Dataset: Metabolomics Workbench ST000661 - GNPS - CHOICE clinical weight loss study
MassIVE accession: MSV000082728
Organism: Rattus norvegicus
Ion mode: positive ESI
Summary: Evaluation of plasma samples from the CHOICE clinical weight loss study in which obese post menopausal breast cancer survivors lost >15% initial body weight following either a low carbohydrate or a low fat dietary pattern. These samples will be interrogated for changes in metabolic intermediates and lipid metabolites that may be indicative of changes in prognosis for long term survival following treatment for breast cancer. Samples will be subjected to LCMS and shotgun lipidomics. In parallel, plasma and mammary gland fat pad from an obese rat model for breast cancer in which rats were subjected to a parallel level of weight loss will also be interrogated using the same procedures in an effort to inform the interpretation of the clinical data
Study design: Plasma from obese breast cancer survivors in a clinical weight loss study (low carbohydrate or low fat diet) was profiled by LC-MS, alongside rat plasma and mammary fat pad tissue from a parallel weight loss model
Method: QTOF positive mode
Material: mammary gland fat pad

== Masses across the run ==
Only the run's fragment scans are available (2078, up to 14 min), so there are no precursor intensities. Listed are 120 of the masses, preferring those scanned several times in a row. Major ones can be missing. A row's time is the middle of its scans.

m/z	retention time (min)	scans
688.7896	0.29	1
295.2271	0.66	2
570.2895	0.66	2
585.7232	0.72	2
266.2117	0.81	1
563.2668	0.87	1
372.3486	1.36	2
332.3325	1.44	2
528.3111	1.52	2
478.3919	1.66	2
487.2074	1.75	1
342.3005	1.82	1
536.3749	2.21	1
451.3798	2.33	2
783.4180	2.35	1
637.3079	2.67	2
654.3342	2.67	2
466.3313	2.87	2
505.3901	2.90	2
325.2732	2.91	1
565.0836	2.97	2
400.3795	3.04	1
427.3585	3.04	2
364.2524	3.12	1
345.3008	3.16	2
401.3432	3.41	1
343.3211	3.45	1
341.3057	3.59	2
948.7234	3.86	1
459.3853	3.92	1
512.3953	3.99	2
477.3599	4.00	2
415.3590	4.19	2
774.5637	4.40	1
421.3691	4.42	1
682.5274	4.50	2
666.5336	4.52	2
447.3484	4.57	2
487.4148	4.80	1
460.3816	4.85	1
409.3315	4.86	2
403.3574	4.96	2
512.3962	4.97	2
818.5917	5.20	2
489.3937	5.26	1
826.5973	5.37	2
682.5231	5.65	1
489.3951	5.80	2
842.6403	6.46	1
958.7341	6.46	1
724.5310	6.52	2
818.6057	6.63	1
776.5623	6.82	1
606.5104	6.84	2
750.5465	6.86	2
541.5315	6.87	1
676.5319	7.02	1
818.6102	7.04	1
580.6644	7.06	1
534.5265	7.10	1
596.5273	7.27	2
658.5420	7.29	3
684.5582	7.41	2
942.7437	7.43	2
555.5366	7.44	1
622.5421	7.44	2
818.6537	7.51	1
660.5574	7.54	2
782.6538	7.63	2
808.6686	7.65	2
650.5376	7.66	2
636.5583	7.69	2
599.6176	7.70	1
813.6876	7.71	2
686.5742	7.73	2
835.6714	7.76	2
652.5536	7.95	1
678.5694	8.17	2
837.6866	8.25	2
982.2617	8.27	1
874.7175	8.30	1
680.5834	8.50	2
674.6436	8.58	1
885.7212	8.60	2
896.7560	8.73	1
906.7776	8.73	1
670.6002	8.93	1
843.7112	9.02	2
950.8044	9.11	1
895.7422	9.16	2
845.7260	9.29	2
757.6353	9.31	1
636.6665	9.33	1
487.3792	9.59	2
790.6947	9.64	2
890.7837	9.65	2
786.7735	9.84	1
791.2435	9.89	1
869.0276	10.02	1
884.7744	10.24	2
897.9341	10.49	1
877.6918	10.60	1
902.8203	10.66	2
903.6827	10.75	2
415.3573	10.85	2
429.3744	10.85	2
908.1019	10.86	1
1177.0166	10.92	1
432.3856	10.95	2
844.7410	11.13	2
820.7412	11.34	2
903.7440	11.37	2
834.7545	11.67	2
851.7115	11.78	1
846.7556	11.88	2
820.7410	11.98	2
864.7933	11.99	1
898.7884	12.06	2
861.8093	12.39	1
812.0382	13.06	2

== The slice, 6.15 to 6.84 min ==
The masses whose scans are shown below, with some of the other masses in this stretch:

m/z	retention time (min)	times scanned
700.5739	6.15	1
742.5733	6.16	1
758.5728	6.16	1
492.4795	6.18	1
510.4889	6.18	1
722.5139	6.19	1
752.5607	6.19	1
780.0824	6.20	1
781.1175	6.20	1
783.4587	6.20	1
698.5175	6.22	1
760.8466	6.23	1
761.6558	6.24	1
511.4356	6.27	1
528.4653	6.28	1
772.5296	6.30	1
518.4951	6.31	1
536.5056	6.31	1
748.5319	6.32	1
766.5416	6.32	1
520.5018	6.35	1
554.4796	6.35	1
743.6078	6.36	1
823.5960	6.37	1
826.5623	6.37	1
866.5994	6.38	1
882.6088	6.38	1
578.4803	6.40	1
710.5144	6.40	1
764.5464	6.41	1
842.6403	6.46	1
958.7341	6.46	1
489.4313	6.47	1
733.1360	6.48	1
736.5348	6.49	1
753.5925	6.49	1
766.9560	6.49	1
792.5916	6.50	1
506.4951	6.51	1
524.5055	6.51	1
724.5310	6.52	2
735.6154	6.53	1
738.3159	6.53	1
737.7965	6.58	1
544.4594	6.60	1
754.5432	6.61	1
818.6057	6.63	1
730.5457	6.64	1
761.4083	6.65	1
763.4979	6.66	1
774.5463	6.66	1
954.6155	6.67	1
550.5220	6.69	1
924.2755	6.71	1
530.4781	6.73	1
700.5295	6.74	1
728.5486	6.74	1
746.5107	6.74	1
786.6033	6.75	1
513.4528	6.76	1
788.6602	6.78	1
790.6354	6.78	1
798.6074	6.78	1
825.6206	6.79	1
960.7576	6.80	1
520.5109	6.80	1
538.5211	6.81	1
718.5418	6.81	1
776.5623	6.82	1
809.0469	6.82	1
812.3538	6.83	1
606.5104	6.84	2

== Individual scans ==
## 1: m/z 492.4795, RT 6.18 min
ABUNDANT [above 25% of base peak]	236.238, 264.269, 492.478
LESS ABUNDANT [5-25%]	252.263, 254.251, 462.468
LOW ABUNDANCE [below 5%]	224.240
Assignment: Ion formula C32H62NO2+; adduct and structure open. Estimated probability 1.00.
Peak assignments:
  492.478: C32H62NO2+ (precursor)
  462.468: C31H60NO+ loss of CH2O
  264.269: C18H34N+
  236.238: C16H30N+

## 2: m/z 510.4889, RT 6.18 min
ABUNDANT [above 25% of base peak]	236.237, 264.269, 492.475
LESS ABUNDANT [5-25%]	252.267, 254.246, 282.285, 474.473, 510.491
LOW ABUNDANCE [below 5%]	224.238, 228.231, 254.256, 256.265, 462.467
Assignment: Best ion formula, uncertain: C32H64NO3+. This ion alone may not settle the call.

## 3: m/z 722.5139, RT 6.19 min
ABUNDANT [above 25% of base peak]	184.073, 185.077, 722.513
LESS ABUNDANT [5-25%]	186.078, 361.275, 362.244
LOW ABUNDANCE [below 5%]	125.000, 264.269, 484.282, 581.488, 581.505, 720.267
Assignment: Ion formula C41H73NO7P+; adduct and structure open. Estimated probability 0.99. Class: Glycerophospholipids.
Peak assignments:
  722.513: C41H73NO7P+ (precursor)
  361.275: C23H37O3+

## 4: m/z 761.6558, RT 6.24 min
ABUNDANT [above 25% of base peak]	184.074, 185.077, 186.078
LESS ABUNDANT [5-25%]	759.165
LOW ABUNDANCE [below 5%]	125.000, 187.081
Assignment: SM 38:0;O2, C43H89N2O6P, [M+H]+; sphingomyelin by its class-specific fragments. Sum composition; the individual chains are not resolved.
Peak assignments:
  184.074: C5H15NO4P+

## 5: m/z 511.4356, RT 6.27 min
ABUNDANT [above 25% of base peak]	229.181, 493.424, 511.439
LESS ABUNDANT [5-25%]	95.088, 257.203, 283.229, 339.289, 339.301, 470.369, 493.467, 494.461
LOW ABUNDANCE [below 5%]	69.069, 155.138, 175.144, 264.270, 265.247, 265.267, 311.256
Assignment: Likely formula C31H58O5 ([M+H]+, ion C31H59O5+). Estimated probability 0.97. Class: Glycerolipids.
Peak assignments:
  511.439: C31H59O5+ (precursor)
  493.424: C31H57O4+ loss of H2O
  339.289: C21H39O3+
  283.229: C17H31O3+
  229.181: C13H25O3+

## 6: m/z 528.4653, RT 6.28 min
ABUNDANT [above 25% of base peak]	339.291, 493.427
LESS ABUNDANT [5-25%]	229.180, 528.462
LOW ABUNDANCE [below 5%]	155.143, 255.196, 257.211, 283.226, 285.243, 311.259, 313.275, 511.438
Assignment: diacylglycerol; DG 10:0_18:1; C31H58O5; [M+NH4]+.
Peak assignments:
  528.462: C31H62NO5+ (precursor)
  493.427: C31H57O4+ loss of H2O + NH3
  339.291: C21H39O3+
  229.180: C13H25O3+

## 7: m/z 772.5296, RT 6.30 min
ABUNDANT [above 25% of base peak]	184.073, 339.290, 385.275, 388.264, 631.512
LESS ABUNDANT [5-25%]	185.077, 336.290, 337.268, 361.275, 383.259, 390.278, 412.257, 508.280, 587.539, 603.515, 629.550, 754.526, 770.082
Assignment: Ion formula C45H75NO7P+; adduct and structure open. Estimated probability 1.00. Class: Glycerophospholipids.
Peak assignments:
  631.512: C43H67O3+
  629.550: C41H73O4+
  587.539: C39H71O3+
  390.278: C20H41NO4P+
  385.275: C25H37O3+
  361.275: C23H37O3+
  339.290: C21H39O3+
  336.290: C21H38NO2+
  184.073: C5H15NO4P+

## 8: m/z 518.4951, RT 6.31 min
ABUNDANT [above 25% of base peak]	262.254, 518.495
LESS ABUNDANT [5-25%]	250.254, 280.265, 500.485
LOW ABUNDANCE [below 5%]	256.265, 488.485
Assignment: Ion formula C34H64NO2+; adduct and structure open. Estimated probability 1.00.
Peak assignments:
  518.495: C34H64NO2+ (precursor)
  500.485: C34H62NO+ loss of H2O
  280.265: C18H34NO+
  262.254: C18H32N+
  250.254: C17H32N+

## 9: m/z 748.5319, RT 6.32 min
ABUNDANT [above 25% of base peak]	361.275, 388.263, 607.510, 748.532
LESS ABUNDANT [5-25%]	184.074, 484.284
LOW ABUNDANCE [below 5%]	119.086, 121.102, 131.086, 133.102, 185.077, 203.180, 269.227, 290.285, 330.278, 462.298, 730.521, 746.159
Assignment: Ion formula C43H75NO7P+; adduct and structure open. Estimated probability 1.00. Class: Glycerophospholipids.
Peak assignments:
  748.532: C43H75NO7P+ (precursor)
  730.521: C43H73NO6P+ loss of H2O
  607.510: C41H67O3+
  484.284: C25H43NO6P+
  361.275: C23H37O3+
  269.227: C20H29+
  203.180: C15H23+
  184.074: C5H15NO4P+

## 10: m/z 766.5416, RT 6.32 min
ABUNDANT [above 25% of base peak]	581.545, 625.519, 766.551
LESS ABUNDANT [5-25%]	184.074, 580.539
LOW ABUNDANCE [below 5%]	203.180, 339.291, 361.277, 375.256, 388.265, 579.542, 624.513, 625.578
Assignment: Level 4: C43H77NO8P+.
Peak assignments:
  624.513: C37H71NO4P+
  184.074: C5H15NO4P+

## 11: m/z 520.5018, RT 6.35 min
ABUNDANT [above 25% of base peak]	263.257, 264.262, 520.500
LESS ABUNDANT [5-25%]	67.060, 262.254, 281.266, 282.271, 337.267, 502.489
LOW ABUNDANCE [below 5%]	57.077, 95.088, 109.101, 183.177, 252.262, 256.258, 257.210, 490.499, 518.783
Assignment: Ion formula C34H64NO2+; adduct and structure open. What was isolated is the M+2 isotope of that ion.

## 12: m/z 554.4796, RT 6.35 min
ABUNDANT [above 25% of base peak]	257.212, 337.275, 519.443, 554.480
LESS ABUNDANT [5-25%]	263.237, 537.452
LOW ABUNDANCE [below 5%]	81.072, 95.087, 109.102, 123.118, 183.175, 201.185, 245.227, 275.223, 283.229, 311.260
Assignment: Lipid: DG 12:0_18:2 (C33H60O5, [M+NH4]+). Double-bond positions are not determined.
Peak assignments:
  554.480: C33H64NO5+ (precursor)
  537.452: C33H61O5+ loss of NH3
  519.443: C33H59O4+ loss of H2O + NH3
  337.275: C21H37O3+
  263.237: C18H31O+
  257.212: C15H29O3+

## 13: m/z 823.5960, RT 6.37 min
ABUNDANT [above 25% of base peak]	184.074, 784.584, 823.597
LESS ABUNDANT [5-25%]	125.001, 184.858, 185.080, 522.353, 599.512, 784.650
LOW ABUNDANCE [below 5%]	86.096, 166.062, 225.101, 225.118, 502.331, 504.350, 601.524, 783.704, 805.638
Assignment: Best ion formula, uncertain: C46H84N2O8P+. Estimated probability 0.76.
Peak assignments:
  823.597: C46H84N2O8P+ (precursor)
  784.584: C44H83NO8P+ loss of C2HN
  502.331: C26H49NO6P+
  225.101: C7H18N2O4P+
  184.074: C5H15NO4P+
  125.001: C2H6O4P+

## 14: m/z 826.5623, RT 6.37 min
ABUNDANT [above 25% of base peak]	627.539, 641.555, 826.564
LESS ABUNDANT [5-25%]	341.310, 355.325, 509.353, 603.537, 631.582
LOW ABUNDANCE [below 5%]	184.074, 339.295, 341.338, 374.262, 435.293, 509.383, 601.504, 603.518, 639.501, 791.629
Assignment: Lipid: PS 39:4 (C45H80NO10P, [M+H]+).
Peak assignments:
  826.564: C45H81NO10P+ (precursor)
  641.555: C42H73O4+
  603.537: C39H71O4+

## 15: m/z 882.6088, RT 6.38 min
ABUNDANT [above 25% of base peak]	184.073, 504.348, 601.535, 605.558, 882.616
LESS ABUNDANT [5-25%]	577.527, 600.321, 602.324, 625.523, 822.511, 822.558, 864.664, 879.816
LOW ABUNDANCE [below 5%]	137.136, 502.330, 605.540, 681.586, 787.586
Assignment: [M+H]+ of PC 44:10, C52H84NO8P (rule-based lipid annotation).
Peak assignments:
  822.558: C50H79O7P+•
  605.558: C42H71NO+•
  602.324: C33H49NO7P+
  600.321: C34H49O7P+•
  577.527: C40H67NO+•
  184.073: C5H15NO4P+

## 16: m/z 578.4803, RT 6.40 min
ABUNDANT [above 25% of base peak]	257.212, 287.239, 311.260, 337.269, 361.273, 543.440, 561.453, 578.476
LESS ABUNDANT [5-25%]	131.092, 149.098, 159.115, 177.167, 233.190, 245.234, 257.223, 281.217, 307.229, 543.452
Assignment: diacylglycerol; DG 32:4; C35H60O5; [M+NH4]+. Sum composition; the individual chains are not resolved.
Peak assignments:
  578.476: C35H64NO5+ (precursor)
  561.453: C35H61O5+ loss of NH3
  543.440: C35H59O4+ loss of H2O + NH3
  361.273: C23H37O3+
  311.260: C19H35O3+
  307.229: C19H31O3+
  287.239: C20H31O+
  257.212: C15H29O3+
  233.190: C16H25O+

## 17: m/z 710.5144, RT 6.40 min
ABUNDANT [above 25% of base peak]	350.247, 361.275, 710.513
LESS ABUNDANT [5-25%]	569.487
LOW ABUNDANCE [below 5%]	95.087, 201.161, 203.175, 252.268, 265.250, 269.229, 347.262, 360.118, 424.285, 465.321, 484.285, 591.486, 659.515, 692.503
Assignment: Ion formula C40H73NO7P+; adduct and structure open. Estimated probability 0.99.
Peak assignments:
  710.513: C40H73NO7P+ (precursor)
  692.503: C40H71NO6P+ loss of H2O
  484.285: C25H43NO6P+
  424.285: C20H43NO6P+
  361.275: C23H37O3+
  252.268: C17H34N+

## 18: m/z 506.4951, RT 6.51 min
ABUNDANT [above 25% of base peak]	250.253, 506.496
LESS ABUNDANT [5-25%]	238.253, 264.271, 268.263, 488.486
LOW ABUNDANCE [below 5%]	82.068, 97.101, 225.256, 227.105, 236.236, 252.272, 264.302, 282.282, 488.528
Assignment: Likely formula C33H65NO3 ([M+H-H2O]+, ion C33H64NO2+). Estimated probability 0.98. Class: Sphingolipids.
Peak assignments:
  506.496: C33H64NO2+ (precursor)
  488.486: C33H62NO+ loss of H2O
  268.263: C17H34NO+
  250.253: C17H32N+
  238.253: C16H32N+

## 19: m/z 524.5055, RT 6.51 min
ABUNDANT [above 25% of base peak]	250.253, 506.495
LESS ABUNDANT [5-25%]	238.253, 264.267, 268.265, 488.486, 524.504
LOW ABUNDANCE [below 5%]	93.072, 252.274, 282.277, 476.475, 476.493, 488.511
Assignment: Elutes with scan 18, and together they fit one molecule, C33H65NO3, as [M+H-H2O]+ there and [M+H]+ here. Tentatively the lipid Cer 33:1;O2 (C33H65NO3, [M+H]+). Estimated probability 0.52.
Peak assignments:
  524.504: C33H66NO3+ (precursor)
  506.495: C33H64NO2+ loss of H2O
  488.486: C33H62NO+ loss of 2 H2O
  268.265: C17H34NO+
  250.253: C17H32N+
  238.253: C16H32N+

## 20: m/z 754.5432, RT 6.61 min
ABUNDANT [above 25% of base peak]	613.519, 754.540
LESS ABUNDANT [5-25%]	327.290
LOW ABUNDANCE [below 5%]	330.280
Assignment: Ion formula C42H77NO8P+; adduct and structure open. Estimated probability 1.00. Class: Glycerophospholipids.
Peak assignments:
  754.540: C42H77NO8P+ (precursor)
  613.519: C40H69O4+
  327.290: C20H39O3+

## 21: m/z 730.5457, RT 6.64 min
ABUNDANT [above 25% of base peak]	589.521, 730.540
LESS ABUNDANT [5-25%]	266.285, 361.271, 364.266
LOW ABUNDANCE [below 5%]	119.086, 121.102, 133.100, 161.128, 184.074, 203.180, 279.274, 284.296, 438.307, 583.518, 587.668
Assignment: Likely formula C40H76NO8P ([M+H]+, ion C40H77NO8P+). Estimated probability 0.95. Class: Glycerophospholipids.
Peak assignments:
  730.540: C40H77NO8P+ (precursor)
  589.521: C38H69O4+
  364.266: C25H34NO+
  266.285: C18H36N+

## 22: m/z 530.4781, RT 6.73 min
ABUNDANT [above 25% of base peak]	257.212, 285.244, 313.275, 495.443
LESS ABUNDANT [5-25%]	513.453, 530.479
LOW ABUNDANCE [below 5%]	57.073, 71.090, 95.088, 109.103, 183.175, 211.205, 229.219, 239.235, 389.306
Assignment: diacylglycerol; DG 28:0; C31H60O5; [M+NH4]+. Sum composition; the individual chains are not resolved.
Peak assignments:
  530.479: C31H64NO5+ (precursor)
  513.453: C31H61O5+ loss of NH3
  495.443: C31H59O4+ loss of H2O + NH3
  313.275: C19H37O3+
  285.244: C17H33O3+
  257.212: C15H29O3+

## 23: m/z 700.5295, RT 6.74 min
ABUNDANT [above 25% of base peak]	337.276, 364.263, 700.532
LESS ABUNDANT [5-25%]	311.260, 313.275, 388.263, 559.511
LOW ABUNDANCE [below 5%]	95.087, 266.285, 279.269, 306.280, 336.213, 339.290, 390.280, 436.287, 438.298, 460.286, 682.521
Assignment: Tentatively the lipid PE O-34:3 (C39H74NO7P, [M+H]+). Estimated probability 0.57.
Peak assignments:
  700.532: C39H75NO7P+ (precursor)
  559.511: C37H67O3+
  460.286: C23H43NO6P+
  390.280: C20H41NO4P+
  388.263: C20H39NO4P+
  337.276: C21H37O3+
  313.275: C19H37O3+
  311.260: C19H35O3+

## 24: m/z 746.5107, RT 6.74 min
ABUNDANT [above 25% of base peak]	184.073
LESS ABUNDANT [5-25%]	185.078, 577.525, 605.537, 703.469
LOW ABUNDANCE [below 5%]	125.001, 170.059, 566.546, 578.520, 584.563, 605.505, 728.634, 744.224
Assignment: Best ion formula, uncertain: C41H74NNaO7P+. Estimated probability 0.71. Class: Glycerophospholipids. This scan alone may not settle the call.
Peak assignments:
  703.469: C39H69NaO7P+ loss of C2H5N

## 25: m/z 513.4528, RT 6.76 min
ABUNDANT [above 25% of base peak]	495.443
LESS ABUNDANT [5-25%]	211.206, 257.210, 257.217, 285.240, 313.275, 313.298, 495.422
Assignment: Comes out with scan 22, and the two masses fit one molecule, C31H60O5, as [M+NH4]+ there and [M+H]+ here. The ion is then C31H61O5+.
Peak assignments:
  495.443: C31H59O4+ loss of H2O
  313.275: C19H37O3+
  211.206: C14H27O+

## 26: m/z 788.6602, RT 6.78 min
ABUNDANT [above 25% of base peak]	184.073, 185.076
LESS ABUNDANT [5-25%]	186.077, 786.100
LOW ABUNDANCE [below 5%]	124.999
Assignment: Level 3: PC O-37:1 | C45H90NO7P | [M+H]+. Sum composition; the individual chains are not resolved.
Peak assignments:
  184.073: C5H15NO4P+

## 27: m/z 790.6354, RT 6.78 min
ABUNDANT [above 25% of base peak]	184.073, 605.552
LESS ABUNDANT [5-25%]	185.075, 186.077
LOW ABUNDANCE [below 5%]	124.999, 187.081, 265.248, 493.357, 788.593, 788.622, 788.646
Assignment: Ion formula C44H89NO8P+; adduct and structure open. Estimated probability 0.93. Class: Glycerophospholipids.
Peak assignments:
  605.552: C39H73O4+
  186.077: C8H12NO4+

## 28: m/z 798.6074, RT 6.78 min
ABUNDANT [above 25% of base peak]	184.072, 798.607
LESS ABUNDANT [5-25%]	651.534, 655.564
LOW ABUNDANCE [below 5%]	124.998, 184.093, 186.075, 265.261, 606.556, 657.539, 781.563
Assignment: The ion is best explained as C45H85NO8P+.
Peak assignments:
  798.607: C45H85NO8P+ (precursor)
  657.539: C42H74O3P+

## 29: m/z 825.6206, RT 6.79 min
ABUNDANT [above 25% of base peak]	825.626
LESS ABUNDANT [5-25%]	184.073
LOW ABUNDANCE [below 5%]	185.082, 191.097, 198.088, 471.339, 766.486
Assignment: Best ion formula, uncertain: C47H87NO8P+.

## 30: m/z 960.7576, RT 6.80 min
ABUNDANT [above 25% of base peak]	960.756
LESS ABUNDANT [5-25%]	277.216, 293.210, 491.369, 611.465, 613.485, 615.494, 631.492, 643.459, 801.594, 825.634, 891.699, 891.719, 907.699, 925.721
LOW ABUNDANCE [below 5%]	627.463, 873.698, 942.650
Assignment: Precursor loses H2O + NH3 to 925.721.

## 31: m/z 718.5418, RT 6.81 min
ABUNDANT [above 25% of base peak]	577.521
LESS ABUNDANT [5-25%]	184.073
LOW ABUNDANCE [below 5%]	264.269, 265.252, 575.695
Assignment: Best ion formula, uncertain: C39H77NO8P+. Estimated probability 0.81. Class: Glycerophospholipids.
Peak assignments:
  577.521: C37H69O4+
  184.073: C5H15NO4P+

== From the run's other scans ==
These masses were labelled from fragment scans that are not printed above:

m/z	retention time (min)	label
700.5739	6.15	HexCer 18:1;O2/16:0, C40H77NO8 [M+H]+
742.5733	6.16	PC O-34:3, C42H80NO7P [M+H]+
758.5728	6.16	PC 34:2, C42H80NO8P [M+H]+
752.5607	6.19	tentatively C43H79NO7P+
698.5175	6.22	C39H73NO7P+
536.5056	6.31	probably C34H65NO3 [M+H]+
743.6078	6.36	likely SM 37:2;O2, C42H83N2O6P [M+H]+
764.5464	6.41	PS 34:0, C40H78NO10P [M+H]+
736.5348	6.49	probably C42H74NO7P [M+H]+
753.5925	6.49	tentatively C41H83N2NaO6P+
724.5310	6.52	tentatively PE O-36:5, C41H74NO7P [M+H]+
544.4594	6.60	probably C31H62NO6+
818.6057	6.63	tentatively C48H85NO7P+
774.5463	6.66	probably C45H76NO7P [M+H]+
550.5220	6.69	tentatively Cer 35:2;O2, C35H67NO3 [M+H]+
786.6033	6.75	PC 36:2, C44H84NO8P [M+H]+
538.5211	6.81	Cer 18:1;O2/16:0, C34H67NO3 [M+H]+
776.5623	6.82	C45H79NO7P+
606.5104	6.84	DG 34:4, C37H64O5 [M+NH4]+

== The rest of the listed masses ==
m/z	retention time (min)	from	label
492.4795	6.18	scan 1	C32H62NO2+
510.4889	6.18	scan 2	tentatively C32H64NO3+
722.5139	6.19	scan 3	C41H73NO7P+
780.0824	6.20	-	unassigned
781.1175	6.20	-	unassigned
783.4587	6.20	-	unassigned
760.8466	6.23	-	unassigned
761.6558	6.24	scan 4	SM 38:0;O2, C43H89N2O6P [M+H]+
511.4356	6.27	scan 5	probably C31H58O5 [M+H]+
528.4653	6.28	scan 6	DG 10:0_18:1, C31H58O5 [M+NH4]+
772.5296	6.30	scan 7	C45H75NO7P+
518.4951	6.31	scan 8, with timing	probably [M+H-H2O]+ of the molecule that gives 536.5056 (C34H65NO3)
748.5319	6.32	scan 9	C43H75NO7P+
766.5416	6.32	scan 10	C43H77NO8P+
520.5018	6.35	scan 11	perhaps an isotope peak of C34H64NO2+
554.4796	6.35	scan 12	DG 12:0_18:2, C33H60O5 [M+NH4]+
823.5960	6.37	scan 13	tentatively C46H84N2O8P+
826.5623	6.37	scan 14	PS 39:4, C45H80NO10P [M+H]+
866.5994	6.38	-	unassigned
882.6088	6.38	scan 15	PC 44:10, C52H84NO8P [M+H]+
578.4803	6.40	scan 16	DG 32:4, C35H60O5 [M+NH4]+
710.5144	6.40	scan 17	C40H73NO7P+
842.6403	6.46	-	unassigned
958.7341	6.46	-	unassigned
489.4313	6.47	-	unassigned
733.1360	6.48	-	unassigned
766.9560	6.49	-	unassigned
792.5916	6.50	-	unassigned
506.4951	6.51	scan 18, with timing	probably [M+H-H2O]+ of the molecule that gives 524.5055 (tentatively Cer 33:1;O2)
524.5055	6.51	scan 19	tentatively Cer 33:1;O2, C33H65NO3 [M+H]+
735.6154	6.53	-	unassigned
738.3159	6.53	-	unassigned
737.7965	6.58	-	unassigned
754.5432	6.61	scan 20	C42H77NO8P+
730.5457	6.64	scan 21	probably C40H76NO8P [M+H]+
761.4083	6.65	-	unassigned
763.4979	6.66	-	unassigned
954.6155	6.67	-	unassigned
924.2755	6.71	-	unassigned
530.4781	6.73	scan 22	DG 28:0, C31H60O5 [M+NH4]+
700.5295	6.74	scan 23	tentatively PE O-34:3, C39H74NO7P [M+H]+
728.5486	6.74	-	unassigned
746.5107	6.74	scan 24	tentatively C41H74NNaO7P+
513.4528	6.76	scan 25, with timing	probably [M+H]+ of the molecule that gives 530.4781 (DG 28:0)
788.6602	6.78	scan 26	PC O-37:1, C45H90NO7P [M+H]+
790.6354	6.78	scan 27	C44H89NO8P+
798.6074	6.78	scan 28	C45H85NO8P+
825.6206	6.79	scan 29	perhaps an isotope peak of C47H87NO8P+
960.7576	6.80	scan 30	unassigned
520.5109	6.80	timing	probably [M+H-H2O]+ of the molecule that gives 538.5211 (Cer 18:1;O2/16:0)
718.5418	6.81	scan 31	tentatively C39H77NO8P+
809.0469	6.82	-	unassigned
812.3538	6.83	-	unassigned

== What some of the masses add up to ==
- At 6.31 min, 2 masses probably come from one molecule, C34H65NO3: 536.5056 [M+H]+ and 518.4951 [M+H-H2O]+.
- At 6.51 min, 2 masses probably come from one molecule, tentatively Cer 33:1;O2 (C33H65NO3): 524.5055 [M+H]+ and 506.4951 [M+H-H2O]+.
- At 6.73 min, 2 masses probably come from one molecule, DG 28:0 (C31H60O5): 530.4781 [M+NH4]+ and 513.4528 [M+H]+.
- At 6.81 min, 2 masses probably come from one molecule, Cer 18:1;O2/16:0 (C34H67NO3): 538.5211 [M+H]+ and 520.5109 [M+H-H2O]+.